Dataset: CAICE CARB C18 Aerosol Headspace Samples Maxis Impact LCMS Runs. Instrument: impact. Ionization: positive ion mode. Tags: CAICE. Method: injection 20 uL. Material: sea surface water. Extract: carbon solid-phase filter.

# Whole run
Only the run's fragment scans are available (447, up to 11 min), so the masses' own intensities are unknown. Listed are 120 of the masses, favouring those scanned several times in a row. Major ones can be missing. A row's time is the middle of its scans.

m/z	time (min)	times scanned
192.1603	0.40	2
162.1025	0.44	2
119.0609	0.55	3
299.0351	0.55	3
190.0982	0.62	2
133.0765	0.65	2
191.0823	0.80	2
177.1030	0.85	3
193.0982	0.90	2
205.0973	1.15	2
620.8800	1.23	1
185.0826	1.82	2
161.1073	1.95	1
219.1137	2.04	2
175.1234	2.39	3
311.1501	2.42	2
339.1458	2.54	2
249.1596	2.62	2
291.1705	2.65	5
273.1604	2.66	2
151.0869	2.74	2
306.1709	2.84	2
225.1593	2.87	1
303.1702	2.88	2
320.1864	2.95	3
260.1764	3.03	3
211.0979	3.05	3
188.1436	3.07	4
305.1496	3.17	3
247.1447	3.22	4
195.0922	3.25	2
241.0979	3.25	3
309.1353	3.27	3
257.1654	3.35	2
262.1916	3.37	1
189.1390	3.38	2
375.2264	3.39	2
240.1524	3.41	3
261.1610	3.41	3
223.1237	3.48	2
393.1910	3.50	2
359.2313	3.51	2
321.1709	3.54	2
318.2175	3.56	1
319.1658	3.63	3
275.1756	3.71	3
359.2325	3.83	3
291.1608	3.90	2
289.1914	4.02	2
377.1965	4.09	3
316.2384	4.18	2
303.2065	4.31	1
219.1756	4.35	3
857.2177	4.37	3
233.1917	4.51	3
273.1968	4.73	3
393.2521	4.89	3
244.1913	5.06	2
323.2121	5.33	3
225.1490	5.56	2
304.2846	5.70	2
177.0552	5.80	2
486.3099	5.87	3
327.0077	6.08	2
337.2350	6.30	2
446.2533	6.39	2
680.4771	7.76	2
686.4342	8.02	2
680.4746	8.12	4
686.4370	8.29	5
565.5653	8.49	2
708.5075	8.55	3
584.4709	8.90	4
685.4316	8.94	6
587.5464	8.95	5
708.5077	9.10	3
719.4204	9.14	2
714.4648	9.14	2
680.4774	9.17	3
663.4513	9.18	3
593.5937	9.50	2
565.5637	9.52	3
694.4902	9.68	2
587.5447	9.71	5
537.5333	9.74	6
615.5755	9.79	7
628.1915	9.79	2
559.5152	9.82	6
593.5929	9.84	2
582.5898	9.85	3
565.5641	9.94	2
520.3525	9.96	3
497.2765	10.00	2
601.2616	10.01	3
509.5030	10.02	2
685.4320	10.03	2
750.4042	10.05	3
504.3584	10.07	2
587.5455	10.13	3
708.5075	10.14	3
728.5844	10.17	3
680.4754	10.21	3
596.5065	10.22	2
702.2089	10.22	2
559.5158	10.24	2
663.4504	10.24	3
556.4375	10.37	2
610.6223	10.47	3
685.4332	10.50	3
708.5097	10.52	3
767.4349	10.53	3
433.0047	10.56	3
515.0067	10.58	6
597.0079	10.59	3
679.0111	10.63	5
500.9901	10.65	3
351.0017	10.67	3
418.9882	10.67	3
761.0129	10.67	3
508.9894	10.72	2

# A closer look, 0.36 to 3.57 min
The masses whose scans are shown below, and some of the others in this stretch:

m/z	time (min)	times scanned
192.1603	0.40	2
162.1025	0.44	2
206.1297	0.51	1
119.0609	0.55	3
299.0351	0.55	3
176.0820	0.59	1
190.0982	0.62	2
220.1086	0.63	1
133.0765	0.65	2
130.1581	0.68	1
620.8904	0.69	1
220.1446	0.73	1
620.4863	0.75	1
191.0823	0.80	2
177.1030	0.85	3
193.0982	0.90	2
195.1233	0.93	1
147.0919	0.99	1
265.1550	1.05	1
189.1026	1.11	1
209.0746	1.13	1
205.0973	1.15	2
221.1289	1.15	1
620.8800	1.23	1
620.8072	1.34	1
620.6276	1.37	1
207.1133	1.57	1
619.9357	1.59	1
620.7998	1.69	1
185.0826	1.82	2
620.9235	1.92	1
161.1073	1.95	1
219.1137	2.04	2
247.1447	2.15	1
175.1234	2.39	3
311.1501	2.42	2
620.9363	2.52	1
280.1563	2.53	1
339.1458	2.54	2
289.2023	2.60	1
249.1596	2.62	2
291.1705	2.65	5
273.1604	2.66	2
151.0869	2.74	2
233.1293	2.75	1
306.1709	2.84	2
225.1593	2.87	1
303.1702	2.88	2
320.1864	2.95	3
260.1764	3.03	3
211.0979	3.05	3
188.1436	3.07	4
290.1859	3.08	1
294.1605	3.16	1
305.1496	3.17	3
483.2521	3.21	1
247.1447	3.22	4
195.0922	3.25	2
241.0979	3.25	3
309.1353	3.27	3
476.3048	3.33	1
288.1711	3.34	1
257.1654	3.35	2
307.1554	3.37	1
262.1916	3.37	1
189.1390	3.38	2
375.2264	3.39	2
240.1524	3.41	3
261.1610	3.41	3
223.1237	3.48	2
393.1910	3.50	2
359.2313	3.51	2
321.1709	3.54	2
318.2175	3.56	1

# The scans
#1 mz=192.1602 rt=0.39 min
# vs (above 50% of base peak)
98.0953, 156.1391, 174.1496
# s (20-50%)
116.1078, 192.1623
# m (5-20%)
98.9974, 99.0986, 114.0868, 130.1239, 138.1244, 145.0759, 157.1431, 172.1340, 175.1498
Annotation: [M+H]+ of C9H21NO3; best candidate, uncertain: Triisopropanolamine, CC(O)CN(CC(C)O)CC(C)O. Confidence 0.58.
Ranked candidates for C9H21NO3 [M+H]+:
  Triisopropanolamine, CC(O)CN(CC(C)O)CC(C)O, p=58%
  none of these, p=42%
Assigned peaks:
  98.0953 C6H12N+
  116.1078 C6H14NO+ (C3H8O2 lost)
  130.1239 C7H16NO+ (C2H6O2 lost)
  156.1391 C9H18NO+ (2 H2O lost)
  174.1496 C9H20NO2+ (H2O lost)

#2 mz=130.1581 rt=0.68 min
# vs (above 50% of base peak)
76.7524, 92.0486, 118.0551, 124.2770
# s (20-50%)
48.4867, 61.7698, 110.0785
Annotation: Ion formula probably C8H20N+. Some main peaks are unassigned, so the spectrum may be mixed.

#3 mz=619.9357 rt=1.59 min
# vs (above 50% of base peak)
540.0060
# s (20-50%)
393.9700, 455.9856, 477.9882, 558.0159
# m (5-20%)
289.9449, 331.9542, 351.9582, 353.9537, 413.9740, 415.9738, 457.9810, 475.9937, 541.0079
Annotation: Reads as inorganic or metal-containing ion. Confidence 0.80.

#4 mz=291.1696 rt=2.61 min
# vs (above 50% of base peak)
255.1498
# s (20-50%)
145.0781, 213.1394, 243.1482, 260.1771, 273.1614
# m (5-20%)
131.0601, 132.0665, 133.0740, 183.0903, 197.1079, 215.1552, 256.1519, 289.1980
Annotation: Ion formula probably C16H23N2O3+. Confidence 0.59.
Assigned peaks:
  131.0601 C8H7N2+
  132.0665 C5H10NO3+
  197.1079 C13H13N2+
  213.1394 C14H17N2+ (C2H6O3 lost)
  215.1552 C14H19N2+ (C2H4O3 lost)
  243.1482 C15H19N2O+ (CH4O2 lost)
  255.1498 C16H19N2O+ (2 H2O lost)
  273.1614 C16H21N2O2+ (H2O lost)

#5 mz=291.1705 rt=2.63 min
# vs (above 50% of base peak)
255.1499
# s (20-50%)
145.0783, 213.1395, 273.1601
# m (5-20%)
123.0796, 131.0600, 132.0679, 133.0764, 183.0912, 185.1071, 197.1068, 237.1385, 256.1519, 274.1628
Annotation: Likely formula C16H22N2O3 ([M+H]+, ion C16H23N2O3+). Confidence 0.85.
Assigned peaks:
  123.0796 C8H11O+
  131.0600 C8H7N2+
  133.0764 C8H9N2+
  185.1071 C12H13N2+
  197.1068 C13H13N2+
  213.1395 C14H17N2+ (C2H6O3 lost)
  237.1385 C16H17N2+ (3 H2O lost)
  255.1499 C16H19N2O+ (2 H2O lost)
  273.1601 C16H21N2O2+ (H2O lost)

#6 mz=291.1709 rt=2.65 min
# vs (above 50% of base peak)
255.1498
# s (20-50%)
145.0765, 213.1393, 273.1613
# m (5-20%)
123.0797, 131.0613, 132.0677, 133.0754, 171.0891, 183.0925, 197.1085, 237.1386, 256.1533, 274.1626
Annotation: Likely formula C16H22N2O3 ([M+H]+, ion C16H23N2O3+). Confidence 0.86.
Assigned peaks:
  123.0797 C8H11O+
  131.0613 C8H7N2+
  133.0754 C8H9N2+
  145.0765 C9H9N2+
  197.1085 C13H13N2+
  213.1393 C14H17N2+ (C2H6O3 lost)
  237.1386 C16H17N2+ (3 H2O lost)
  255.1498 C16H19N2O+ (2 H2O lost)
  273.1613 C16H21N2O2+ (H2O lost)

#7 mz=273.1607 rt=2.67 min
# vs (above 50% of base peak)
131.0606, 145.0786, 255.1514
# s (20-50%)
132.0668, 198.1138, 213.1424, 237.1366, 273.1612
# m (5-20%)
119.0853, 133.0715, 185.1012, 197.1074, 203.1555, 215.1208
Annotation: Comes out with scan 5, and together they fit one molecule, C16H22N2O3, as [M+H]+ there and [M+H-H2O]+ here. Without that clue: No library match. Candidate ion formulas, none certain: C13H25N2O2S+ 0.41. Precursor loses H2O to 255.1514, C2H4O2 to 213.1424.

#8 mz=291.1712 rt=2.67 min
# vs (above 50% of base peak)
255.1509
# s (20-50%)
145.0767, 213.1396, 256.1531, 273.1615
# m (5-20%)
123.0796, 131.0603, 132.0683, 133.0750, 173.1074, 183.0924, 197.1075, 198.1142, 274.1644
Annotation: Likely formula C16H22N2O3 ([M+H]+, ion C16H23N2O3+). Confidence 0.86.
Assigned peaks:
  123.0796 C8H11O+
  131.0603 C8H7N2+
  133.0750 C8H9N2+
  145.0767 C9H9N2+
  173.1074 C11H13N2+
  197.1075 C13H13N2+
  198.1142 C10H16NO3+ (C6H7N lost)
  213.1396 C14H17N2+ (C2H6O3 lost)
  255.1509 C16H19N2O+ (2 H2O lost)
  273.1615 C16H21N2O2+ (H2O lost)

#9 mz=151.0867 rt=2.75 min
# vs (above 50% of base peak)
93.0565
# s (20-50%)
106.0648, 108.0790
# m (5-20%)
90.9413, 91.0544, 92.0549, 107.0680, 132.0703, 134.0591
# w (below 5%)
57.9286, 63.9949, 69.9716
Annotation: Likely formula C8H10N2O ([M+H]+, ion C8H11N2O+). Confidence 0.98. Likely class: Benzene and substituted derivatives.
Ranked candidates for C8H10N2O [M+H]+:
  (4-methylphenyl)urea, Cc1ccc(NC(N)=O)cc1, p=13%
  (3-methylphenyl)urea, Cc1cccc(NC(N)=O)c1, p=7%
  (2-methylphenyl)urea, Cc1ccccc1NC(N)=O, p=5%
  none of these, p=75%
Assigned peaks:
  91.0544 C7H7+ (CH4N2O lost)
  106.0648 C7H8N+ (CH3NO lost)
  108.0790 C7H10N+ (HNCO lost)
  134.0591 C8H8NO+ (NH3 lost)

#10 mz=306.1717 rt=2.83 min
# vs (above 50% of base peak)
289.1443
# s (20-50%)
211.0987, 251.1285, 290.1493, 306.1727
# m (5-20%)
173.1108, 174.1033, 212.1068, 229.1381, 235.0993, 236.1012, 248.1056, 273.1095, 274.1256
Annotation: Likely formula C18H19N5 ([M+H]+, ion C18H20N5+). This scan alone may not settle the call. Confidence 0.84.
Assigned peaks:
  174.1033 C10H12N3+
  211.0987 C12H11N4+ (C6H9N lost)
  235.0993 C14H11N4+ (C4H9N lost)
  251.1285 C15H15N4+ (C3H5N lost)
  289.1443 C18H17N4+ (NH3 lost)
  306.1727 C18H20N5+ (precursor)

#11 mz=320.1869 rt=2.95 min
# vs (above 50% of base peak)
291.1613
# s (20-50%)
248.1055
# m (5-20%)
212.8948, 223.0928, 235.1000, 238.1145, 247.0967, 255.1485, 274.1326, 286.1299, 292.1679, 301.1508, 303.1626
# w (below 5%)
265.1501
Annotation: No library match. Candidate ion formulas, none certain: C18H27ClN3+ 0.44. Precursor loses NH3 to 303.1626.

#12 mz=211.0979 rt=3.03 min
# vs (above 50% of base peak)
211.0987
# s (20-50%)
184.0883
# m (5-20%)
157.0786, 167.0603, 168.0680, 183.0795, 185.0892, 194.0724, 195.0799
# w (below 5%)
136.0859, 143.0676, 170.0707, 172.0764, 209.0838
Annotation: Tentatively 2,3-Phenazinediamine, Nc1cc2nc3ccccc3nc2cc1N or a related isomer (C12H10N4, [M+H]+). Confidence 0.54. Likely class: Diazanaphthalenes.
Ranked candidates for C12H10N4 [M+H]+:
  2,3-Phenazinediamine, Nc1cc2nc3ccccc3nc2cc1N, p=45%
  phenazine-2,8-diamine, Nc1ccc2nc3ccc(N)cc3nc2c1, p=5%
  phenazine-2,7-diamine, Nc1ccc2nc3cc(N)ccc3nc2c1, p=5%
  phenazine-1,3-diamine, Nc1cc(N)c2nc3ccccc3nc2c1, p=3%
  none of these, p=42%
Assigned peaks:
  167.0603 C11H7N2+ (CH4N2 lost)
  170.0707 C10H8N3+ (C2H3N lost)
  184.0883 C11H10N3+ (HCN lost)
  194.0724 C12H8N3+ (NH3 lost)
  211.0987 C12H11N4+ (precursor)

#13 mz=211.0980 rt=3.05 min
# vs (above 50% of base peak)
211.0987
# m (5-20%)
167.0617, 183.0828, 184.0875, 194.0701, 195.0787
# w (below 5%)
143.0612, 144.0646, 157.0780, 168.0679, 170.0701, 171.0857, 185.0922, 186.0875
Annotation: Tentatively 2,3-Phenazinediamine, Nc1cc2nc3ccccc3nc2cc1N or a related isomer (C12H10N4, [M+H]+). Confidence 0.55. Likely class: Diazanaphthalenes.
Ranked candidates for C12H10N4 [M+H]+:
  2,3-Phenazinediamine, Nc1cc2nc3ccccc3nc2cc1N, p=46%
  phenazine-2,8-diamine, Nc1ccc2nc3ccc(N)cc3nc2c1, p=5%
  phenazine-2,7-diamine, Nc1ccc2nc3cc(N)ccc3nc2c1, p=5%
  phenazine-1,3-diamine, Nc1cc(N)c2nc3ccccc3nc2c1, p=3%
  none of these, p=41%
Assigned peaks:
  143.0612 C9H7N2+ (C3H4N2 lost)
  167.0617 C11H7N2+ (CH4N2 lost)
  170.0701 C10H8N3+ (C2H3N lost)
  184.0875 C11H10N3+ (HCN lost)
  194.0701 C12H8N3+ (NH3 lost)
  211.0987 C12H11N4+ (precursor)

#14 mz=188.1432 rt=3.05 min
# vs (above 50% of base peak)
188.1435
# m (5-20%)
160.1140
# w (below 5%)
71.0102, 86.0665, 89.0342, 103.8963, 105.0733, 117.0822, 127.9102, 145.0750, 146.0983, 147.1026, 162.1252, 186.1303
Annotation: Likely formula C13H17N ([M+H]+, ion C13H18N+).

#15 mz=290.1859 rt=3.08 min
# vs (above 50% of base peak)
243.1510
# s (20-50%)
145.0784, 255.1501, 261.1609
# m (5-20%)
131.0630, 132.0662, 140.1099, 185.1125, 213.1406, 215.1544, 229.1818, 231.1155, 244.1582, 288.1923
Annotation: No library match. Candidate ion formulas, none certain: C16H24N3O2+ 0.82; C14H29NO3P+ 0.10. If right, neutral C16H23N3O2, [M+H]+. If C16H24N3O2+: fragment formulas: 261.1609 C15H21N2O2+, 255.1501 C16H19N2O+, 243.1510 C15H19N2O+, 231.1155 C13H15N2O2+, 215.1544 C14H19N2+, 213.1406 C14H17N2+. Precursor loses H2O + NH3 to 255.1501, C3H9N to 231.1155, C2H5NO2 to 215.1544.

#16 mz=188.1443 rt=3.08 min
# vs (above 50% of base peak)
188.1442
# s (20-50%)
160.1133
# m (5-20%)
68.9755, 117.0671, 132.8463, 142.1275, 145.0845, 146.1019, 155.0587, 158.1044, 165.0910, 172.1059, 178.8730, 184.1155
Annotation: Ion formula probably C13H18N+. This scan alone may not settle the call. Some main peaks are unassigned, so the spectrum may be mixed.

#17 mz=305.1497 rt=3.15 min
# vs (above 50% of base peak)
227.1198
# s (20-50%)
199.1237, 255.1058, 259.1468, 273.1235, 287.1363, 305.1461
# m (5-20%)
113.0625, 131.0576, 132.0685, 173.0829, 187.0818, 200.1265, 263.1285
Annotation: Ion formula probably C16H21N2O4+. Confidence 0.53.
Assigned peaks:
  199.1237 C13H15N2+
  227.1198 C14H15N2O+ (C2H6O3 lost)
  259.1468 C15H19N2O2+ (CH2O2 lost)
  263.1285 C15H19O4+ (CH2N2 lost)
  273.1235 C15H17N2O3+ (CH4O lost)
  287.1363 C16H19N2O3+ (H2O lost)
  305.1461 C16H21N2O4+ (precursor)

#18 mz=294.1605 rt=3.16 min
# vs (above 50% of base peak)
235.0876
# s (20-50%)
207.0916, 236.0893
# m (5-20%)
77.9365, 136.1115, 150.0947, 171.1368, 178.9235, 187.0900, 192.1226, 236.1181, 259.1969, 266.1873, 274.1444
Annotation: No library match. Candidate ion formulas, none certain: C18H20N3O+ 0.08. Precursor loses C3H9N to 235.0876.

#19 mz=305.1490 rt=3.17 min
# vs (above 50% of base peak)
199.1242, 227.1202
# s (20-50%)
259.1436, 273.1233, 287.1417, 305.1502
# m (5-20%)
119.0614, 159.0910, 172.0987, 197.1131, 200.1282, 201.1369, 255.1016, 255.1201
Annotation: Likely formula C16H20N2O4 ([M+H]+, ion C16H21N2O4+). Confidence 0.73.
Assigned peaks:
  119.0614 C7H7N2+
  159.0910 C10H11N2+
  199.1242 C13H15N2+
  201.1369 C13H17N2+
  227.1202 C14H15N2O+ (C2H6O3 lost)
  259.1436 C15H19N2O2+ (CH2O2 lost)
  273.1233 C15H17N2O3+ (CH4O lost)
  287.1417 C16H19N2O3+ (H2O lost)
  305.1502 C16H21N2O4+ (precursor)

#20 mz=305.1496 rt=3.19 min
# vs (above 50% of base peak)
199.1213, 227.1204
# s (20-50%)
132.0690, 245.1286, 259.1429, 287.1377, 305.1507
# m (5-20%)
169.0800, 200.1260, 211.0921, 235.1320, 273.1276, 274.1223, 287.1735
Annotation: Ion formula probably C16H21N2O4+. Confidence 0.57.
Assigned peaks:
  199.1213 C13H15N2+
  227.1204 C14H15N2O+ (C2H6O3 lost)
  235.1320 C14H19O3+ (C2H2N2O lost)
  245.1286 C14H17N2O2+ (C2H4O2 lost)
  259.1429 C15H19N2O2+ (CH2O2 lost)
  287.1377 C16H19N2O3+ (H2O lost)
  305.1507 C16H21N2O4+ (precursor)

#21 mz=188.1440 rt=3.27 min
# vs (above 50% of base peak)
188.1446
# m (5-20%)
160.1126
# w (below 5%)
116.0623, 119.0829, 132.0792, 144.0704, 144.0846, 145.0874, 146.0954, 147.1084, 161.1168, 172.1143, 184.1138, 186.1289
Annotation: Likely formula C13H17N ([M+H]+, ion C13H18N+). This scan alone may not settle the call. Confidence 0.76.
Ranked candidates for C13H17N [M+H]+:
  1,2,3,4,5,6,7,8-octahydroacridine, c1c2c(nc3c1CCCC3)CCCC2, p=16%
  7-methyl-1-azatricyclo[7.3.1.05,13]trideca-5,7,9(13)-triene, Cc1cc2c3c(c1)CCCN3CCC2, p=4%
  1,2,3,4,7,8,9,10-octahydrophenanthridine, c1nc2c(c3c1CCCC3)CCCC2, p=3%
  none of these, p=77%
Assigned peaks:
  132.0792 C9H10N+ (C4H8 lost)
  146.0954 C10H12N+ (C3H6 lost)
  160.1126 C11H14N+ (C2H4 lost)
  188.1446 C13H18N+ (precursor)

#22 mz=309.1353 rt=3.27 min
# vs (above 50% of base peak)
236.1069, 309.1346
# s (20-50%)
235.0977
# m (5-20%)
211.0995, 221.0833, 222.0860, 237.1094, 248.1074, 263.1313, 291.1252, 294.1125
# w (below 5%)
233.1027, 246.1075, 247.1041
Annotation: Reads as metal adduct ion. Confidence 0.65.

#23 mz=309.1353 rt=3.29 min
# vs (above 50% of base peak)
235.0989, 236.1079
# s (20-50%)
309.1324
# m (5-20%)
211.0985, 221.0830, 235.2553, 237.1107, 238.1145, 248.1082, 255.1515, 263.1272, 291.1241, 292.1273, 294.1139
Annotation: Reads as metal adduct ion. Confidence 0.65.

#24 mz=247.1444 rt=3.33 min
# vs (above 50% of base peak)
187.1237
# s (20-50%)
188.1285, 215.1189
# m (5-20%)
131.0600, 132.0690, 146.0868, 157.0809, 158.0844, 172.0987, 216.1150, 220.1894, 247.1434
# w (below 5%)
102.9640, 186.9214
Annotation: Ion formula probably C14H19N2O2+. Confidence 0.57.
Assigned peaks:
  131.0600 C8H7N2+
  187.1237 C12H15N2+ (C2H4O2 lost)
  215.1189 C13H15N2O+ (CH4O lost)
  247.1434 C14H19N2O2+ (precursor)

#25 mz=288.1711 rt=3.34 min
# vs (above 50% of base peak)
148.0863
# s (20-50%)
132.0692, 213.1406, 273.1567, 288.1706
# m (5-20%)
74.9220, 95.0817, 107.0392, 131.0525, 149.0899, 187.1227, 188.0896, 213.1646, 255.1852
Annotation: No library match. Candidate ion formulas, none certain: C16H22N3O2+ 0.72. If right, neutral C16H21N3O2, [M+H]+. If C16H22N3O2+: assigned product ions: 213.1406 C14H17N2+, 187.1227 C12H15N2+, 148.0863 C8H10N3+. Precursor loses C2H5NO2 to 213.1406.

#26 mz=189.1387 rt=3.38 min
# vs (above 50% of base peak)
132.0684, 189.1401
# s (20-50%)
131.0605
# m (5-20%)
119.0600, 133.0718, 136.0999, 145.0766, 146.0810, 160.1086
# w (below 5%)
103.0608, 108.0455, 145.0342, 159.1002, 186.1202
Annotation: Likely formula C12H16N2 ([M+H]+, ion C12H17N2+). Confidence 0.96.
Ranked candidates for C12H16N2 [M+H]+:
  2-pentyl-1H-benzimidazole, CCCCCc1nc2ccccc2[nH]1, p=30%
  2-(3-methylbutyl)-1H-benzimidazole, CC(C)CCc1nc2ccccc2[nH]1, p=6%
  none of these, p=64%
Assigned peaks:
  119.0600 C7H7N2+ (C5H10 lost)
  131.0605 C8H7N2+ (C4H10 lost)
  145.0766 C9H9N2+ (C3H8 lost)
  189.1401 C12H17N2+ (precursor)

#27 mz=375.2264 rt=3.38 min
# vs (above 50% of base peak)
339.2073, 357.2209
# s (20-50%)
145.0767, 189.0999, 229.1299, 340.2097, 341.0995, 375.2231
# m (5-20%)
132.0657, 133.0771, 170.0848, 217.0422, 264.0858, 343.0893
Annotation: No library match. Candidate ion formulas, none certain: C21H31N2O4+ 0.14. Precursor loses 2 H2O to 339.2073.

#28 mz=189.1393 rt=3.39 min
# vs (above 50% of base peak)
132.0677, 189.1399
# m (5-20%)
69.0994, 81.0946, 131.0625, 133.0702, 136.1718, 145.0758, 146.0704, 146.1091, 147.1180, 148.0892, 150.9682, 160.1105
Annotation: [M+H]+ of C12H16N2; best candidate, uncertain: 2-pentyl-1H-benzimidazole, CCCCCc1nc2ccccc2[nH]1. This scan alone may not settle the call. Confidence 0.58.
Ranked candidates for C12H16N2 [M+H]+:
  2-pentyl-1H-benzimidazole, CCCCCc1nc2ccccc2[nH]1, p=58%
  2-(3-methylbutyl)-1H-pyrrolo[2,3-b]pyridine, CC(C)CCc1cc2cccnc2[nH]1, p=5%
  none of these, p=37%
Assigned peaks:
  145.0758 C9H9N2+ (C3H8 lost)
  147.1180 C11H15+ (CH2N2 lost)
  160.1105 C11H14N+ (CH3N lost)
  189.1399 C12H17N2+ (precursor)

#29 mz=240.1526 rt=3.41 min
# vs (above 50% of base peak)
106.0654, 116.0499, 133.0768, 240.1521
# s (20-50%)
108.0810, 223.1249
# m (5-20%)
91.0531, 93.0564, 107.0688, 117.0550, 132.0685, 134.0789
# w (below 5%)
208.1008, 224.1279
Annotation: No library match. Candidate ion formulas, none certain: C12H22N3S+ 0.73. If right, neutral C12H21N3S, [M+H]+. If C12H22N3S+: fragment formulas: 223.1249 C12H19N2S+, 133.0768 C8H9N2+, 116.0499 C8H6N+, 108.0810 C7H10N+, 106.0654 C7H8N+, 91.0531 C7H7+.

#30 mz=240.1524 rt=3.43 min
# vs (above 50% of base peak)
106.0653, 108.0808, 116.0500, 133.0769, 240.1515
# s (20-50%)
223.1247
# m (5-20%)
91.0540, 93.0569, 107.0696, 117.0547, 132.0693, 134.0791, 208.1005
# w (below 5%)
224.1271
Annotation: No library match. Candidate ion formulas, none certain: C12H22N3S+ 0.86. If right, neutral C12H21N3S, [M+H]+. If C12H22N3S+: fragment formulas: 223.1247 C12H19N2S+, 133.0769 C8H9N2+, 116.0500 C8H6N+, 108.0808 C7H10N+, 106.0653 C7H8N+, 91.0540 C7H7+.

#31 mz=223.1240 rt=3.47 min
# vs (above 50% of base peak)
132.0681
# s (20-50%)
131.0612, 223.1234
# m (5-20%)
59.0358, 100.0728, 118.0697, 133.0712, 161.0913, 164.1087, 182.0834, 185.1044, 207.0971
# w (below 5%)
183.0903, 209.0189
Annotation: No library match. Candidate ion formulas, none certain: C15H15N2+ 0.25.

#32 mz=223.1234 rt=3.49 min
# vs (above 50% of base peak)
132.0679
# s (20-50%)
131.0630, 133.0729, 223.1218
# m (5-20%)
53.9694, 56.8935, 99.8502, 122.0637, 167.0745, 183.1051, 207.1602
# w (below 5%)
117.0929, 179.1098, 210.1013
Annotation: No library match. Candidate ion formulas, none certain: C15H15N2+ 0.48.

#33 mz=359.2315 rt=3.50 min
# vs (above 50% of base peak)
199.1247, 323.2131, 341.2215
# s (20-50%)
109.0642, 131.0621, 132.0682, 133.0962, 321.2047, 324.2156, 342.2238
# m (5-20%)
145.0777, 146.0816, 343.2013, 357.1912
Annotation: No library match. Candidate ion formulas, none certain: C21H31N2O3+ 0.72. If right, neutral C21H30N2O3, [M+H]+. If C21H31N2O3+: assigned ions: 343.2013 C20H27N2O3+, 341.2215 C21H29N2O2+, 323.2131 C21H27N2O+, 199.1247 C13H15N2+, 146.0816 C6H12NO3+, 145.0777 C9H9N2+, 133.0962 C5H13N2O2+, 131.0621 C8H7N2+, 109.0642 C7H9O+. Precursor loses H2O to 341.2215, 2 H2O to 323.2131.

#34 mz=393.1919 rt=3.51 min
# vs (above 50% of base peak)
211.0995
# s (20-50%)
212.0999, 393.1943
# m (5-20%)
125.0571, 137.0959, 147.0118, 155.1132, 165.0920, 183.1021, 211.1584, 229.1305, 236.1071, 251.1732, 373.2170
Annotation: Ion formula probably C21H29O7+. This scan alone may not settle the call. Some main peaks are unassigned, so the spectrum may be mixed.

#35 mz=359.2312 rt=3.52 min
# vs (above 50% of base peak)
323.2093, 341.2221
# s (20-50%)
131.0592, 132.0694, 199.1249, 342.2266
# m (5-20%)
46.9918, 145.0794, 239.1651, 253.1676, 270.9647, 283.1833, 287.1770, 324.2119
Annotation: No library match. No confident formula. Precursor loses H2O to 341.2221, 2 H2O to 323.2093.

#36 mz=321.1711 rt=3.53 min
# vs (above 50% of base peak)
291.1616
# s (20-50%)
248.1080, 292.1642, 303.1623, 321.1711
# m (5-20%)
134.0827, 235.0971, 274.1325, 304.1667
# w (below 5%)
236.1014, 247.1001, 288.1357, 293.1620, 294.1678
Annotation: Reads as metal adduct ion. Confidence 0.63.

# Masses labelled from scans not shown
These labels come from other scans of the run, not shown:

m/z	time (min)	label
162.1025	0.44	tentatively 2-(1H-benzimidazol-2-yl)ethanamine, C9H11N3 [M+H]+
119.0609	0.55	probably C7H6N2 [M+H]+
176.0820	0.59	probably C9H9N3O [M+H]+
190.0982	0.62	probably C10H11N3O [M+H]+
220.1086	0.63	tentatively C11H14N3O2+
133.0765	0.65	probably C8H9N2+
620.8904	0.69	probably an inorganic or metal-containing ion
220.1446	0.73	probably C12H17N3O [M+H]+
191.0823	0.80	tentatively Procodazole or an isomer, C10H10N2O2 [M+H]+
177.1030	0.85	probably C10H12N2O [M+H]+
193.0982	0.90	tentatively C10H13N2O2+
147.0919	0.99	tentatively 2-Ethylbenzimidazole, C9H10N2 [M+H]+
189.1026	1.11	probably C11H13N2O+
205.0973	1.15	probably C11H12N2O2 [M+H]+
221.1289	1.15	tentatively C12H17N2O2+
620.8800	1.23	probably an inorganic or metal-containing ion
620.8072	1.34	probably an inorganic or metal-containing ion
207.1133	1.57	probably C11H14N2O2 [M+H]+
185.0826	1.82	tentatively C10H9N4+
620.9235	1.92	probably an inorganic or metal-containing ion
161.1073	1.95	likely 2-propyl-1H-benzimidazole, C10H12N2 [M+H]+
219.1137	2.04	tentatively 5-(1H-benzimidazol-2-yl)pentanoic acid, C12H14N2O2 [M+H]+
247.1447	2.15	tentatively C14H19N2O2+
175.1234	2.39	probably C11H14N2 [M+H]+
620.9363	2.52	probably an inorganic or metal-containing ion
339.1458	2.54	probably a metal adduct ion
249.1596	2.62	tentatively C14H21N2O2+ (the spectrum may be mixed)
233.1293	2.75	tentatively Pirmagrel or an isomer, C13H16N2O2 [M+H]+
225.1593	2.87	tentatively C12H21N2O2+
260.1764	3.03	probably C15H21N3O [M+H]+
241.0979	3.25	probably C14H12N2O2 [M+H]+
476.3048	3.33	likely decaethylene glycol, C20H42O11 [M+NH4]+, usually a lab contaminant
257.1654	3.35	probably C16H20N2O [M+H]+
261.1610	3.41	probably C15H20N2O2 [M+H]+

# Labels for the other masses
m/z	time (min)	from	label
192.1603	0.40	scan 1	tentatively Triisopropanolamine, C9H21NO3 [M+H]+, usually a lab contaminant
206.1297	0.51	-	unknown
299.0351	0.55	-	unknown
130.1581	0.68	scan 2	tentatively C8H20N+ (the spectrum may be mixed)
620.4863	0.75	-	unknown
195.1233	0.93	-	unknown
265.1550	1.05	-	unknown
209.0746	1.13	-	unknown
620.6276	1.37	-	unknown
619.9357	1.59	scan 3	probably an inorganic or metal-containing ion
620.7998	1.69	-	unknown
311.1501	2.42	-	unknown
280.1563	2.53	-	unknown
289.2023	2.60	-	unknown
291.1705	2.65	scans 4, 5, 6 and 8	probably C16H22N2O3 [M+H]+
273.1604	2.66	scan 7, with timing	probably [M+H-H2O]+ of the molecule that gives 291.1705 (C16H22N2O3)
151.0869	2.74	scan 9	probably C8H10N2O [M+H]+
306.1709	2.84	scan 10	probably C18H19N5 [M+H]+
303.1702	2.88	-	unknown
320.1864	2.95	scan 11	unknown
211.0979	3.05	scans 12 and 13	tentatively 2,3-Phenazinediamine or an isomer, C12H10N4 [M+H]+
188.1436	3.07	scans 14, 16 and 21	probably C13H17N [M+H]+
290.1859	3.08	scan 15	unknown
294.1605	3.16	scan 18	unknown
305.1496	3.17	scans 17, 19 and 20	probably C16H20N2O4 [M+H]+
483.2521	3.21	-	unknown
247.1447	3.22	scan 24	tentatively C14H19N2O2+
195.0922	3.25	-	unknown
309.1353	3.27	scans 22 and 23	probably a metal adduct ion
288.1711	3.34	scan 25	unknown
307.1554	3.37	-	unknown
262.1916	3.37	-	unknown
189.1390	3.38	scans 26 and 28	tentatively 2-pentyl-1H-benzimidazole, C12H16N2 [M+H]+
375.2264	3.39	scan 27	unknown
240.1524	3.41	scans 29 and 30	unknown
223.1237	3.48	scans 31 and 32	unknown
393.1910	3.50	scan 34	tentatively C21H29O7+ (the spectrum may be mixed)
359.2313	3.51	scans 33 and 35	unknown
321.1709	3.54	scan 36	probably a metal adduct ion
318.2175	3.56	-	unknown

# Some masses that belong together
- At 2.65 min, 2 masses probably come from one molecule, C16H22N2O3: 291.1705 [M+H]+ and 273.1604 [M+H-H2O]+.